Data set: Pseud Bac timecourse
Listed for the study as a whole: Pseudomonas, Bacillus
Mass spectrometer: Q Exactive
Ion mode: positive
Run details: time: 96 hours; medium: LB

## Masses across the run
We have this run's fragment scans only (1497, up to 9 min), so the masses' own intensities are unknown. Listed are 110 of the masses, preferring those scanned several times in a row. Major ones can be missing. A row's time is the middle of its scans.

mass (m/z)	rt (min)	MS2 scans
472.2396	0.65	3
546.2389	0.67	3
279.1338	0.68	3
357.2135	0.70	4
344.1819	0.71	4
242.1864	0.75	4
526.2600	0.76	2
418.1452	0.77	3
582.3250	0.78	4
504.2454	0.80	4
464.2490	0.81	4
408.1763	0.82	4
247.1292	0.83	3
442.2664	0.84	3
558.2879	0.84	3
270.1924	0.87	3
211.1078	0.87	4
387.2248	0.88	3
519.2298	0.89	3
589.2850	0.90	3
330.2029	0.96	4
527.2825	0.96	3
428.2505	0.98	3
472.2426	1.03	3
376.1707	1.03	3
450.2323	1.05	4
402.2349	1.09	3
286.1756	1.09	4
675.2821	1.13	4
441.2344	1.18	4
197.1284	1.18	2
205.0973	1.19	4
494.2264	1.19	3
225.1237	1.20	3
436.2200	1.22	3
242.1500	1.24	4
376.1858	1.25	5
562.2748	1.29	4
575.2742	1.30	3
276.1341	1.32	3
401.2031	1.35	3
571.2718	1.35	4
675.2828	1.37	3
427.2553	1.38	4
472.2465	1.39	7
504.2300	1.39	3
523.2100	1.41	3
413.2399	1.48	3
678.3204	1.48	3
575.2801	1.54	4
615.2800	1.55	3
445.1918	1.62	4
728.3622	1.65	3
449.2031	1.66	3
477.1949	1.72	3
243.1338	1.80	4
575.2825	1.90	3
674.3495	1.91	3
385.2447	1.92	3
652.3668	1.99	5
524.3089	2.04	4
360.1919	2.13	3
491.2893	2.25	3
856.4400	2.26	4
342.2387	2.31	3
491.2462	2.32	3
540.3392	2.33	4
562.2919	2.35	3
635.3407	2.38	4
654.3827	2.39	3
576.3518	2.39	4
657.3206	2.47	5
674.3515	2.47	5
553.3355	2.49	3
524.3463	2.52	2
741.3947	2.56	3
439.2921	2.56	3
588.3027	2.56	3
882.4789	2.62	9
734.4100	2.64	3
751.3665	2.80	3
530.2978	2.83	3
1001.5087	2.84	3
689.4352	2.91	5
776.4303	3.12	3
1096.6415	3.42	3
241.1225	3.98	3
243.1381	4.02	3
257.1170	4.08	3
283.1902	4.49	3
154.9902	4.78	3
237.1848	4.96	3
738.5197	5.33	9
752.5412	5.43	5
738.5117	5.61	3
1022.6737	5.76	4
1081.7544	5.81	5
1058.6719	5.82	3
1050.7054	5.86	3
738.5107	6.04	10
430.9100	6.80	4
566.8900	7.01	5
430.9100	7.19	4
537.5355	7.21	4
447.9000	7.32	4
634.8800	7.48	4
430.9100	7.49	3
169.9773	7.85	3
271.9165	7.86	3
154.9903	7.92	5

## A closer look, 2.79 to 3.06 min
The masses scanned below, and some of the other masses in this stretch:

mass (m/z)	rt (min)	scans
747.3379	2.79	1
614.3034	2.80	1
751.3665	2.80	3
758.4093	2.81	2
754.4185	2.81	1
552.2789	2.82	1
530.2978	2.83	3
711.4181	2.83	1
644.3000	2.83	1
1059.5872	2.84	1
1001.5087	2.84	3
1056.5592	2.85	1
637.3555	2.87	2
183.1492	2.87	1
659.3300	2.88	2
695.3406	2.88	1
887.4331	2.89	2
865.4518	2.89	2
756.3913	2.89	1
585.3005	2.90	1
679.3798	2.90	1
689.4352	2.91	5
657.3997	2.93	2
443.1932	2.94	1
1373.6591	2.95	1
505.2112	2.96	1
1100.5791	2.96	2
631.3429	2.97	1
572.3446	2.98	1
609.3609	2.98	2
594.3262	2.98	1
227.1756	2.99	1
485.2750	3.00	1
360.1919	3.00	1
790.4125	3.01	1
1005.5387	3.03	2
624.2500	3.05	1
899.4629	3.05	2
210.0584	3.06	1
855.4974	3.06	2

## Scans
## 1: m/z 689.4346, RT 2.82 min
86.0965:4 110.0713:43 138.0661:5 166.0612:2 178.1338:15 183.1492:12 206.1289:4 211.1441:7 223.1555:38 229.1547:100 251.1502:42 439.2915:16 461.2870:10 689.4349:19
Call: [M+H]+ of C34H56N8O7; a weak lead is CC(C)CC(NC(=O)C1CCCN1C(=O)C(CC(C)C)NC(=O)C1CCCN1C(=O)C(CC(C)C)NC(=O)C(N)Cc1cnc[nH]1)C(=O)O or something close to it.
Assigned peaks: 86.0965 = C5H12N+; 110.0713 = C5H8N3+; 138.0661 = C6H8N3O+; 178.1338 = C10H16N3+; 183.1492 = C10H19N2O+; 206.1289 = C11H16N3O+; 211.1441 = C11H19N2O2+; 223.1555 = C11H19N4O+; 229.1547 = C11H21N2O3+; 251.1502 = C12H19N4O2+; 461.2870 = C23H37N6O4+; 689.4349 = precursor
Structure candidates for C34H56N8O7 [M+H]+, most likely first: CC(C)CC(NC(=O)C1CCCN1C(=O)C(CC(C)C)NC(=O)C1CCCN1C(=O)C(CC(C)C)NC(=O)C(N)Cc1cnc[nH]1)C(=O)O: 0.31; CC(C)CC(N)C(=O)NC(Cc1cnc[nH]1)C(=O)NC(CC(C)C)C(=O)N1CCCC1C(=O)NC(CC(C)C)C(=O)N1CCCC1C(=O)O: 0.04; none of these: 0.65

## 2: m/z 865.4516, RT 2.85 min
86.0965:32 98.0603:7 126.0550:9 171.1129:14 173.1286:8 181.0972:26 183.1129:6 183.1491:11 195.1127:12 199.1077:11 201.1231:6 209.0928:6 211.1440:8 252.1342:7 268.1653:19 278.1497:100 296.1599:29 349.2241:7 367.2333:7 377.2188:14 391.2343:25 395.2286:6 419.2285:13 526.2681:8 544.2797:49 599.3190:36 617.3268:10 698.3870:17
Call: By mass alone: 173.1286 C8H17N2O2+, 171.1129 C8H15N2O2+, 126.0550 C6H8NO2+, 98.0603 C5H8NO+, 86.0965 C5H12N+. Often a marker: 86.0965 (leucine or isoleucine immonium); isomers are possible.

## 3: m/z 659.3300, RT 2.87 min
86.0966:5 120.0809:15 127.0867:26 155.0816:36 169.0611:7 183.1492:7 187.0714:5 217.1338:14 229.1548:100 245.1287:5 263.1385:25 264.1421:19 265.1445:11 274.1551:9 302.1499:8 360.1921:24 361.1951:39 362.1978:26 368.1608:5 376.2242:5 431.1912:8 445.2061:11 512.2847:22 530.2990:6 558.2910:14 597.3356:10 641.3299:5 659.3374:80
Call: By mass alone: 169.0611 C7H9N2O3+, 155.0816 C7H11N2O2+, 127.0867 C6H11N2O+, 120.0809 C8H10N+. Often a marker: 120.0809 (phenylalanine immonium); isomers are possible.

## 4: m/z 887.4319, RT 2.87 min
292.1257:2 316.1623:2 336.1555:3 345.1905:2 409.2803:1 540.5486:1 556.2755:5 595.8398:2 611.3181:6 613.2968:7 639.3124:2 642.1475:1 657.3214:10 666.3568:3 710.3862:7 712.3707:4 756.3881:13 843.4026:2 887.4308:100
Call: Tentative composition C42H63N8O11S+. Another ion of the same compound would help confirm this.
Assigned peaks: 292.1257 = C9H18N5O6+; 316.1623 = C12H22N5O5+; 336.1555 = C16H22N3O5+; 887.4308 = precursor

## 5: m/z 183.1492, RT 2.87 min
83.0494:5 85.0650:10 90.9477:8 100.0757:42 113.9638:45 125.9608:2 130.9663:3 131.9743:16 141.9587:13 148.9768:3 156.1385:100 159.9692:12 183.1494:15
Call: Ion C10H19N2O+, likely [M+H]+ of C10H18N2O; structure open. A better scan would help confirm this.
Assigned peaks: 83.0494 = C5H7O+; 85.0650 = C5H9O+ (loss of C5H10N2); 100.0757 = C5H10NO+ (loss of C5H9N); 156.1385 = C9H18NO+ (loss of HCN); 183.1494 = precursor

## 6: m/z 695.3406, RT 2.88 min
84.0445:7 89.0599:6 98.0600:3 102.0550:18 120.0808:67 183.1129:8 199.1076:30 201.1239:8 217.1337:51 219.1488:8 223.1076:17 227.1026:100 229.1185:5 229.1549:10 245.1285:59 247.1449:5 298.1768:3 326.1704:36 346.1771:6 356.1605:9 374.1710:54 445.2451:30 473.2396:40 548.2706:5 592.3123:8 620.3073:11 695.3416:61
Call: Ion C35H47N6O9+, likely [M+H]+ of C35H46N6O9; structure open. A better scan would help confirm this.
Assigned peaks: 84.0445 = C4H6NO+; 102.0550 = C4H8NO2+; 120.0808 = C8H10N+; 183.1129 = C9H15N2O2+; 199.1076 = C9H15N2O3+; 201.1239 = C9H17N2O3+; 217.1337 = C13H17N2O+; 219.1488 = C13H19N2O+; 223.1076 = C11H15N2O3+; 227.1026 = C10H15N2O4+; 229.1185 = C10H17N2O4+; 229.1549 = C11H21N2O3+; 245.1285 = C14H17N2O2+; 247.1449 = C14H19N2O2+; 326.1704 = C15H24N3O5+; 346.1771 = C18H24N3O4+; 356.1605 = C19H22N3O4+; 374.1710 = C19H24N3O5+; 473.2396 = C24H33N4O6+; 548.2706 = C26H38N5O8+; 592.3123 = C32H42N5O6+; 620.3073 = C33H42N5O7+ (loss of C2H5NO2); 695.3416 = precursor
Structure candidates for C35H46N6O9 [M+H]+, most likely first: CC(C)C(NC(=O)C(CCC(=O)O)NC(=O)C1CCCN1C(=O)C(N)Cc1ccccc1)C(=O)NC(Cc1ccccc1)C(=O)NCC(=O)O (in silico): 0.17; none of these: 0.83

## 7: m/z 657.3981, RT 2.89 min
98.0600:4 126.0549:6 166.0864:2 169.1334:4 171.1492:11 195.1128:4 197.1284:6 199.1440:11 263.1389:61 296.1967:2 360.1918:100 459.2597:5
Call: [M+H]+ of C34H52N6O7; probably CC(C)C(N)C(=O)NC(C(=O)NC(C(=O)N1CCCC1C(=O)N1CCCC1C(=O)NC(Cc1ccccc1)C(=O)O)C(C)C)C(C)C or a near isomer.
Assigned peaks: 98.0600 = C5H8NO+; 126.0549 = C6H8NO2+; 169.1334 = C9H17N2O+; 171.1492 = C9H19N2O+; 195.1128 = C10H15N2O2+; 197.1284 = C10H17N2O2+; 199.1440 = C10H19N2O2+; 263.1389 = C14H19N2O3+; 360.1918 = C19H26N3O4+; 459.2597 = C24H35N4O5+

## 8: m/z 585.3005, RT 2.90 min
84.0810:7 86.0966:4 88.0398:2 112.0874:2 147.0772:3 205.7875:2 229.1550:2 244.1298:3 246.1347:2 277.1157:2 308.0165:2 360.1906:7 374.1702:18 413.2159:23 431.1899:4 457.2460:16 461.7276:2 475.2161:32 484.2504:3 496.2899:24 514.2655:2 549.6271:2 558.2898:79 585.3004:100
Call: Neutral losses: HCN to 558.2898. By mass alone: 84.0810 C5H10N+.

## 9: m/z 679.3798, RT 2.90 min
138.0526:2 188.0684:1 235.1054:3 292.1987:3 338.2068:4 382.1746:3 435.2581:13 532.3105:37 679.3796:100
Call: Comes out with scan 7, and the two masses fit one molecule, C34H52N6O7, as [M+H]+ there and [M+Na]+ here. [M+Na]+ of C34H52N6O7; probably CC(C)C(N)C(=O)NC(C(=O)NC(C(=O)N1CCCC1C(=O)N1CCCC1C(=O)NC(Cc1ccccc1)C(=O)O)C(C)C)C(C)C or a near isomer.
Assigned peaks: 138.0526 = C5H9NNaO2+; 235.1054 = C10H16N2NaO3+; 338.2068 = C17H28N3O4+; 382.1746 = C19H25N3NaO4+; 532.3105 = C25H43N5NaO6+; 679.3796 = precursor

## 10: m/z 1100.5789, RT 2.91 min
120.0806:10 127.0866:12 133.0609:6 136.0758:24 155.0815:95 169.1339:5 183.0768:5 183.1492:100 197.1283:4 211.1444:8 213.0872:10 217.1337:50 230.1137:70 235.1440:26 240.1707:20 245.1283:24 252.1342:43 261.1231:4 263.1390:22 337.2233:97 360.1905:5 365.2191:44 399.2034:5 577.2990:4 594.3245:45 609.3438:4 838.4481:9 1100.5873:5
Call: [M+H]+ of C55H77N11O13; a weak lead is CCC(C)C(NC(=O)C1CCCN1C(=O)CNC(=O)C1CCCN1C(=O)C(Cc1ccccc1)NC(=O)C1CCCN1C(=O)C(Cc1ccc(O)cc1)NC(=O)C(N)C(C)C)C(=O)N1CCCC1C(=O)NC(CC(N)=O)C(=O)O or something close to it.
Assigned peaks: 120.0806 = C8H10N+; 127.0866 = C6H11N2O+; 133.0609 = C4H9N2O3+; 136.0758 = C8H10NO+; 155.0815 = C7H11N2O2+; 169.1339 = C9H17N2O+; 183.0768 = C8H11N2O3+; 183.1492 = C10H19N2O+; 197.1283 = C10H17N2O2+; 211.1444 = C11H19N2O2+; 213.0872 = C9H13N2O4+; 217.1337 = C13H17N2O+; 230.1137 = C9H16N3O4+; 235.1440 = C13H19N2O2+; 240.1707 = C12H22N3O2+; 245.1283 = C14H17N2O2+; 252.1342 = C12H18N3O3+; 261.1231 = C14H17N2O3+; 263.1390 = C14H19N2O3+; 1100.5873 = precursor
Structure candidates for C55H77N11O13 [M+H]+, most likely first: CCC(C)C(NC(=O)C1CCCN1C(=O)CNC(=O)C1CCCN1C(=O)C(Cc1ccccc1)NC(=O)C1CCCN1C(=O)C(Cc1ccc(O)cc1)NC(=O)C(N)C(C)C)C(=O)N1CCCC1C(=O)NC(CC(N)=O)C(=O)O: 0.20; none of these: 0.80

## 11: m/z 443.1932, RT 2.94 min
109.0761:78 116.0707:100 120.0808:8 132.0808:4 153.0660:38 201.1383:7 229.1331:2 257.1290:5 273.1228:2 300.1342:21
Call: Ion C22H27N4O6+, likely [M+H]+ of C22H26N4O6; structure open. Likely class: Carboxylic acids and derivatives.
Assigned peaks: 109.0761 = C6H9N2+; 116.0707 = C5H10NO2+; 120.0808 = C8H10N+; 132.0808 = C9H10N+; 153.0660 = C7H9N2O2+; 201.1383 = C13H17N2+; 257.1290 = C15H17N2O2+; 300.1342 = C16H18N3O3+

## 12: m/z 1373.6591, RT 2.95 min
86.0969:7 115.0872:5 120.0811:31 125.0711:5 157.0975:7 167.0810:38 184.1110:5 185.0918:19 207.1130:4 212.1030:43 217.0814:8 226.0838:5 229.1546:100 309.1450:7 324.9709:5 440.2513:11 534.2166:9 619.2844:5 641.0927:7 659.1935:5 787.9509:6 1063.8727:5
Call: By mass alone: 157.0975 C7H13N2O2+, 125.0711 C6H9N2O+, 120.0811 C8H10N+, 86.0969 C5H12N+. Often a marker: 120.0811 (phenylalanine immonium); isomers are possible.

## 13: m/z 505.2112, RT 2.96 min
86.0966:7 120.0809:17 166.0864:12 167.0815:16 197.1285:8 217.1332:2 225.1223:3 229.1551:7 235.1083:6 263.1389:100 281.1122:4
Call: Ion C24H33N4O6S+, likely [M+H]+ of C24H32N4O6S; structure open.
Assigned peaks: 86.0966 = C5H12N+; 120.0809 = C8H10N+; 166.0864 = C9H12NO2+; 167.0815 = C8H11N2O2+; 197.1285 = C10H17N2O2+; 229.1551 = C11H21N2O3+; 235.1083 = C12H15N2O3+; 263.1389 = C14H19N2O3+; 281.1122 = C13H17N2O5+
Structure candidates for C24H32N4O6S [M+H]+, most likely first: CSCCC(NC(=O)C1CCC(=O)N1)C(=O)N1CCCC1C(=O)NC(Cc1ccccc1)C(=O)O (in silico): 0.20; none of these: 0.80

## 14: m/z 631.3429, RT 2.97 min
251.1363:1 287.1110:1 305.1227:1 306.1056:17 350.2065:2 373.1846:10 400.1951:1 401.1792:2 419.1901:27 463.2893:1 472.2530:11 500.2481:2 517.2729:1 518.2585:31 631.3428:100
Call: Ion C29H48N6NaO8+, likely [M+Na]+ of C29H48N6O8; structure open.
Assigned peaks: 472.2530 = C22H35N5NaO5+; 500.2481 = C23H35N5NaO6+; 518.2585 = C23H37N5NaO7+; 631.3428 = precursor

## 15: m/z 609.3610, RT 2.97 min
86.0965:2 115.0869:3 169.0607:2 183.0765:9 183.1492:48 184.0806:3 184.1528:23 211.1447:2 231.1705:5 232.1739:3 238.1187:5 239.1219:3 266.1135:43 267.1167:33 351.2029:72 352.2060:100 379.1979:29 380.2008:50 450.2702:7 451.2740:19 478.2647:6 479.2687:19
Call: Appears at about the same time as scan 14, and together they fit one molecule, C29H48N6O8, as [M+Na]+ there and [M+H]+ here. So this ion is probably C29H49N6O8+.
Assigned peaks: 183.0765 = C8H11N2O3+; 183.1492 = C10H19N2O+; 231.1705 = C11H23N2O3+; 238.1187 = C11H16N3O3+; 266.1135 = C12H16N3O4+; 267.1167 = C21H15+; 379.1979 = C18H27N4O5+; 450.2702 = C22H36N5O5+; 478.2647 = C23H36N5O6+

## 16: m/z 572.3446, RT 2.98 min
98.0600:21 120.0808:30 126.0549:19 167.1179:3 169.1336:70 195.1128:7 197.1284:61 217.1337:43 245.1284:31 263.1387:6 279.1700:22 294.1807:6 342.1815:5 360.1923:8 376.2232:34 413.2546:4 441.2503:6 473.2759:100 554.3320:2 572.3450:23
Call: [M+H]+ of C30H45N5O6; a weak lead is CC(C)CC(NC(=O)C(Cc1ccccc1)NC(=O)C1CCCN1C(=O)C1CCCN1C(=O)C(N)C(C)C)C(=O)O or something close to it. Likely class: Polypeptides.
Assigned peaks: 98.0600 = C5H8NO+; 120.0808 = C8H10N+; 126.0549 = C6H8NO2+; 169.1336 = C9H17N2O+; 195.1128 = C10H15N2O2+; 197.1284 = C10H17N2O2+; 217.1337 = C13H17N2O+; 245.1284 = C14H17N2O2+; 263.1387 = C14H19N2O3+; 279.1700 = C15H23N2O3+; 294.1807 = C15H24N3O3+; 342.1815 = C19H24N3O3+; 360.1923 = C19H26N3O4+; 376.2232 = C20H30N3O4+; 441.2503 = C24H33N4O4+; 473.2759 = C25H37N4O5+ (loss of C5H9NO); 572.3450 = precursor

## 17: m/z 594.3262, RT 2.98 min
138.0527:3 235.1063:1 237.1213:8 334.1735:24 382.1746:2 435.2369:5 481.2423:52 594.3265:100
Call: Comes out with scan 16, and the two masses fit one molecule, C30H45N5O6, as [M+H]+ there and [M+Na]+ here. [M+Na]+ of C30H45N5O6; a weak lead is CC(C)CC(NC(=O)C(Cc1ccccc1)NC(=O)C1CCCN1C(=O)C1CCCN1C(=O)C(N)C(C)C)C(=O)O or something close to it. Likely class: Polypeptides.
Assigned peaks: 138.0527 = C5H9NNaO2+; 237.1213 = C10H18N2NaO3+; 382.1746 = C19H25N3NaO4+; 435.2369 = C23H32N4NaO3+; 481.2423 = C24H34N4NaO5+; 594.3265 = precursor
Structure candidates for C30H45N5O6 [M+Na]+, most likely first: CC(C)CC(NC(=O)C(Cc1ccccc1)NC(=O)C1CCCN1C(=O)C1CCCN1C(=O)C(N)C(C)C)C(=O)O: 0.37; CCC(C)C(NC(=O)C(Cc1ccccc1)NC(=O)C1CCCN1C(=O)C1CCCN1C(=O)C(N)C(C)C)C(=O)O (in silico): 0.07; none of these: 0.56

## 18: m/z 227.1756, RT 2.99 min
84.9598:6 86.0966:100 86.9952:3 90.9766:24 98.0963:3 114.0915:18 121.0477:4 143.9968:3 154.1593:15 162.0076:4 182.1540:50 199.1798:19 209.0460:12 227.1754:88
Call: Ion C12H23N2O2+, likely [M+H]+ of C12H22N2O2; structure open.
Assigned peaks: 86.0966 = C5H12N+; 114.0915 = C6H12NO+; 154.1593 = C10H20N+ (loss of C2H3NO2); 182.1540 = C11H20NO+ (loss of CH3NO); 199.1798 = C11H23N2O+ (loss of CO); 227.1754 = precursor
Structure candidates for C12H22N2O2 [M+H]+, most likely first: Cyclo(L-leucyl-leucyl), CC(C)CC1NC(=O)C(CC(C)C)NC1=O: 0.44; Cyclo-(Leu-Ile), CCC(C)C1N=C(O)C(CC(C)C)N=C1O: 0.10; cyclo(L-isoleucyl-isoleucyl), CCC(C)C1NC(=O)C(C(C)CC)NC1=O: 0.06; none of these: 0.40

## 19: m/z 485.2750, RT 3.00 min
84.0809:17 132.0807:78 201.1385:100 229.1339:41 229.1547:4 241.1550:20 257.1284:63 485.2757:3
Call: The ion is C26H37N4O5+.
Assigned peaks: 84.0809 = C5H10N+; 132.0807 = C9H10N+; 201.1385 = C13H17N2+; 229.1339 = C14H17N2O+; 229.1547 = C11H21N2O3+; 241.1550 = C12H21N2O3+; 257.1284 = C15H17N2O2+; 485.2757 = precursor

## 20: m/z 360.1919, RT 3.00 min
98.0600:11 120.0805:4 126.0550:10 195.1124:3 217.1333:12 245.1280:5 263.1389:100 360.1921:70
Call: The ion is C19H26N3O4+. Likely class: Polypeptides.
Assigned peaks: 98.0600 = C5H8NO+; 120.0805 = C8H10N+; 126.0550 = C6H8NO2+; 217.1333 = C13H17N2O+; 245.1280 = C14H17N2O2+; 263.1389 = C14H19N2O3+ (loss of C5H7NO); 360.1921 = precursor

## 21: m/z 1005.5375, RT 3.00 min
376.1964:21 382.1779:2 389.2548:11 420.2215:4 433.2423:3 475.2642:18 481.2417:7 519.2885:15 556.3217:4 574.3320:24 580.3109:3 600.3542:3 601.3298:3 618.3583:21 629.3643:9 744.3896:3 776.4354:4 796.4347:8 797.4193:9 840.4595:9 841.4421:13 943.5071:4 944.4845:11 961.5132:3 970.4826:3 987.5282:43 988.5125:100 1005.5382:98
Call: Tentative composition C48H74N10NaO12+.
Assigned peaks: 841.4421 = C39H62N8NaO11+; 944.4845 = C46H67N9NaO11+ (loss of C2H7NO); 987.5282 = C48H72N10NaO11+ (loss of H2O); 988.5125 = C48H71N9NaO12+ (loss of NH3); 1005.5382 = precursor

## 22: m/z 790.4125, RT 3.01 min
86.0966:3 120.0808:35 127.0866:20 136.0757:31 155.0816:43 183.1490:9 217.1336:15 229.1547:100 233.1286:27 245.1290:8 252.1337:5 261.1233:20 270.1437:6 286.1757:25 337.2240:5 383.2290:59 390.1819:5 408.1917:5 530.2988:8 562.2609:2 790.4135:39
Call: [M+H]+ of C41H55N7O9; probably CCC(C)C(NC(=O)C1CCCN1C(=O)CNC(=O)C1CCCN1C(=O)C(Cc1ccccc1)NC(=O)C1CCCN1C(=O)C(N)Cc1ccc(O)cc1)C(=O)O or a near isomer.
Assigned peaks: 120.0808 = C8H10N+; 127.0866 = C6H11N2O+; 136.0757 = C8H10NO+; 155.0816 = C7H11N2O2+; 183.1490 = C10H19N2O+; 217.1336 = C13H17N2O+; 229.1547 = C11H21N2O3+; 233.1286 = C13H17N2O2+; 245.1290 = C14H17N2O2+; 252.1337 = C12H18N3O3+; 261.1233 = C14H17N2O3+; 286.1757 = C13H24N3O4+; 337.2240 = C17H29N4O3+; 390.1819 = C23H24N3O3+; 790.4135 = precursor

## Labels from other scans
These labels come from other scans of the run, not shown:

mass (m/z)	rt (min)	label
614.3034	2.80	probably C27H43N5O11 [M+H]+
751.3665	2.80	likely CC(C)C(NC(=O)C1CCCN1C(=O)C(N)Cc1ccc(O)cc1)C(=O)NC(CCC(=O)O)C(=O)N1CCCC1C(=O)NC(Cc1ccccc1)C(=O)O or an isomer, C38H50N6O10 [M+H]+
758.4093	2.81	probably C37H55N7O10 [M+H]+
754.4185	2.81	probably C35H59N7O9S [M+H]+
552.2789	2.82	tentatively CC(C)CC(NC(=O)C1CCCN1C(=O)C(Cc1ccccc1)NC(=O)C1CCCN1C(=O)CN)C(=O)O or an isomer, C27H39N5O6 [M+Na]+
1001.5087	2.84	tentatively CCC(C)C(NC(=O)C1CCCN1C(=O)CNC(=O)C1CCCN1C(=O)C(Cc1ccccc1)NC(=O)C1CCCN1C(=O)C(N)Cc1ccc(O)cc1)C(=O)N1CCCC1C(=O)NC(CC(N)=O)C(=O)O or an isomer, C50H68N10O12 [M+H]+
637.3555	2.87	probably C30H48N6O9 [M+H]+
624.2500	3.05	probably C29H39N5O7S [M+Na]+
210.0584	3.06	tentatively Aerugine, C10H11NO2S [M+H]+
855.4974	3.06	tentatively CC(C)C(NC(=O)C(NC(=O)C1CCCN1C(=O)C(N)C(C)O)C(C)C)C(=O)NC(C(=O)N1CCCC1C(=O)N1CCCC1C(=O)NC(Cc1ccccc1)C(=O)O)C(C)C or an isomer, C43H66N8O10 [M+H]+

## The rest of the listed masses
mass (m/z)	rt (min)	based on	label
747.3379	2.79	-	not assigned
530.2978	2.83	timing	probably [M+H]+ of the molecule that gives 552.2789 (C27H39N5O6)
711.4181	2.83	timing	probably [M+Na]+ of the molecule that gives 689.4352 (C34H56N8O7)
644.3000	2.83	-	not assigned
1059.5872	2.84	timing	probably [2M+H]+ of the molecule that gives 552.2789 (C27H39N5O6)
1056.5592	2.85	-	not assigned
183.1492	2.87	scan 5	probably C10H18N2O [M+H]+
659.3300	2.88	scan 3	not assigned
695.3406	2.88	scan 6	probably C35H46N6O9 [M+H]+
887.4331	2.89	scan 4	tentatively C42H63N8O11S+
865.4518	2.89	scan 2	not assigned
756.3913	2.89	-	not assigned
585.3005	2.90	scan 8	not assigned
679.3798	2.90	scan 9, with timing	probably [M+Na]+ of the molecule that gives 657.3997 (C34H52N6O7)
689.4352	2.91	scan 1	tentatively CC(C)CC(NC(=O)C1CCCN1C(=O)C(CC(C)C)NC(=O)C1CCCN1C(=O)C(CC(C)C)NC(=O)C(N)Cc1cnc[nH]1)C(=O)O or an isomer, C34H56N8O7 [M+H]+
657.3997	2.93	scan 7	likely CC(C)C(N)C(=O)NC(C(=O)NC(C(=O)N1CCCC1C(=O)N1CCCC1C(=O)NC(Cc1ccccc1)C(=O)O)C(C)C)C(C)C or an isomer, C34H52N6O7 [M+H]+
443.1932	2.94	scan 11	probably C22H26N4O6 [M+H]+
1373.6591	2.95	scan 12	not assigned
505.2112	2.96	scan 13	probably C24H32N4O6S [M+H]+
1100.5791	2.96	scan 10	tentatively CCC(C)C(NC(=O)C1CCCN1C(=O)CNC(=O)C1CCCN1C(=O)C(Cc1ccccc1)NC(=O)C1CCCN1C(=O)C(Cc1ccc(O)cc1)NC(=O)C(N)C(C)C)C(=O)N1CCCC1C(=O)NC(CC(N)=O)C(=O)O or an isomer, C55H77N11O13 [M+H]+
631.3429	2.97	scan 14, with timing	probably [M+Na]+ of the molecule that gives 609.3609 (C29H48N6O8)
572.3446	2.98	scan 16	tentatively CC(C)CC(NC(=O)C(Cc1ccccc1)NC(=O)C1CCCN1C(=O)C1CCCN1C(=O)C(N)C(C)C)C(=O)O or an isomer, C30H45N5O6 [M+H]+
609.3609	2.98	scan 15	probably C29H48N6O8 [M+H]+
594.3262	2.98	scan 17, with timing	probably [M+Na]+ of the molecule that gives 572.3446 (C30H45N5O6)
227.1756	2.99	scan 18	probably C12H22N2O2 [M+H]+
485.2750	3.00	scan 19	C26H37N4O5+
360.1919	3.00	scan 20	C19H26N3O4+
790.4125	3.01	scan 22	likely CCC(C)C(NC(=O)C1CCCN1C(=O)CNC(=O)C1CCCN1C(=O)C(Cc1ccccc1)NC(=O)C1CCCN1C(=O)C(N)Cc1ccc(O)cc1)C(=O)O or an isomer, C41H55N7O9 [M+H]+
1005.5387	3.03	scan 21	tentatively C48H74N10NaO12+
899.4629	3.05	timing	probably [M+2Na-H]+ of the molecule that gives 855.4974 (C43H66N8O10)

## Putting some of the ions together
- At 2.82 min, 3 masses probably come from one molecule, tentatively CC(C)CC(NC(=O)C1CCCN1C(=O)C(Cc1ccccc1)NC(=O)C1CCCN1C(=O)CN)C(=O)O or an isomer (C27H39N5O6): 552.2789 [M+Na]+, 530.2978 [M+H]+ and 1059.5872 [2M+H]+.
- At 2.91 min, 2 masses probably come from one molecule, tentatively CC(C)CC(NC(=O)C1CCCN1C(=O)C(CC(C)C)NC(=O)C1CCCN1C(=O)C(CC(C)C)NC(=O)C(N)Cc1cnc[nH]1)C(=O)O or an isomer (C34H56N8O7): 689.4352 [M+H]+ and 711.4181 [M+Na]+.
- At 2.93 min, 2 masses probably come from one molecule, likely CC(C)C(N)C(=O)NC(C(=O)NC(C(=O)N1CCCC1C(=O)N1CCCC1C(=O)NC(Cc1ccccc1)C(=O)O)C(C)C)C(C)C or an isomer (C34H52N6O7): 657.3997 [M+H]+ and 679.3798 [M+Na]+.
- At 2.98 min, 2 masses probably come from one molecule, tentatively CC(C)CC(NC(=O)C(Cc1ccccc1)NC(=O)C1CCCN1C(=O)C1CCCN1C(=O)C(N)C(C)C)C(=O)O or an isomer (C30H45N5O6): 572.3446 [M+H]+ and 594.3262 [M+Na]+.
- At 2.98 min, 2 masses probably come from one molecule, C29H48N6O8: 609.3609 [M+H]+ and 631.3429 [M+Na]+.
- At 3.06 min, 2 masses probably come from one molecule, tentatively CC(C)C(NC(=O)C(NC(=O)C1CCCN1C(=O)C(N)C(C)O)C(C)C)C(=O)NC(C(=O)N1CCCC1C(=O)N1CCCC1C(=O)NC(Cc1ccccc1)C(=O)O)C(C)C or an isomer (C43H66N8O10): 855.4974 [M+H]+ and 899.4629 [M+2Na-H]+.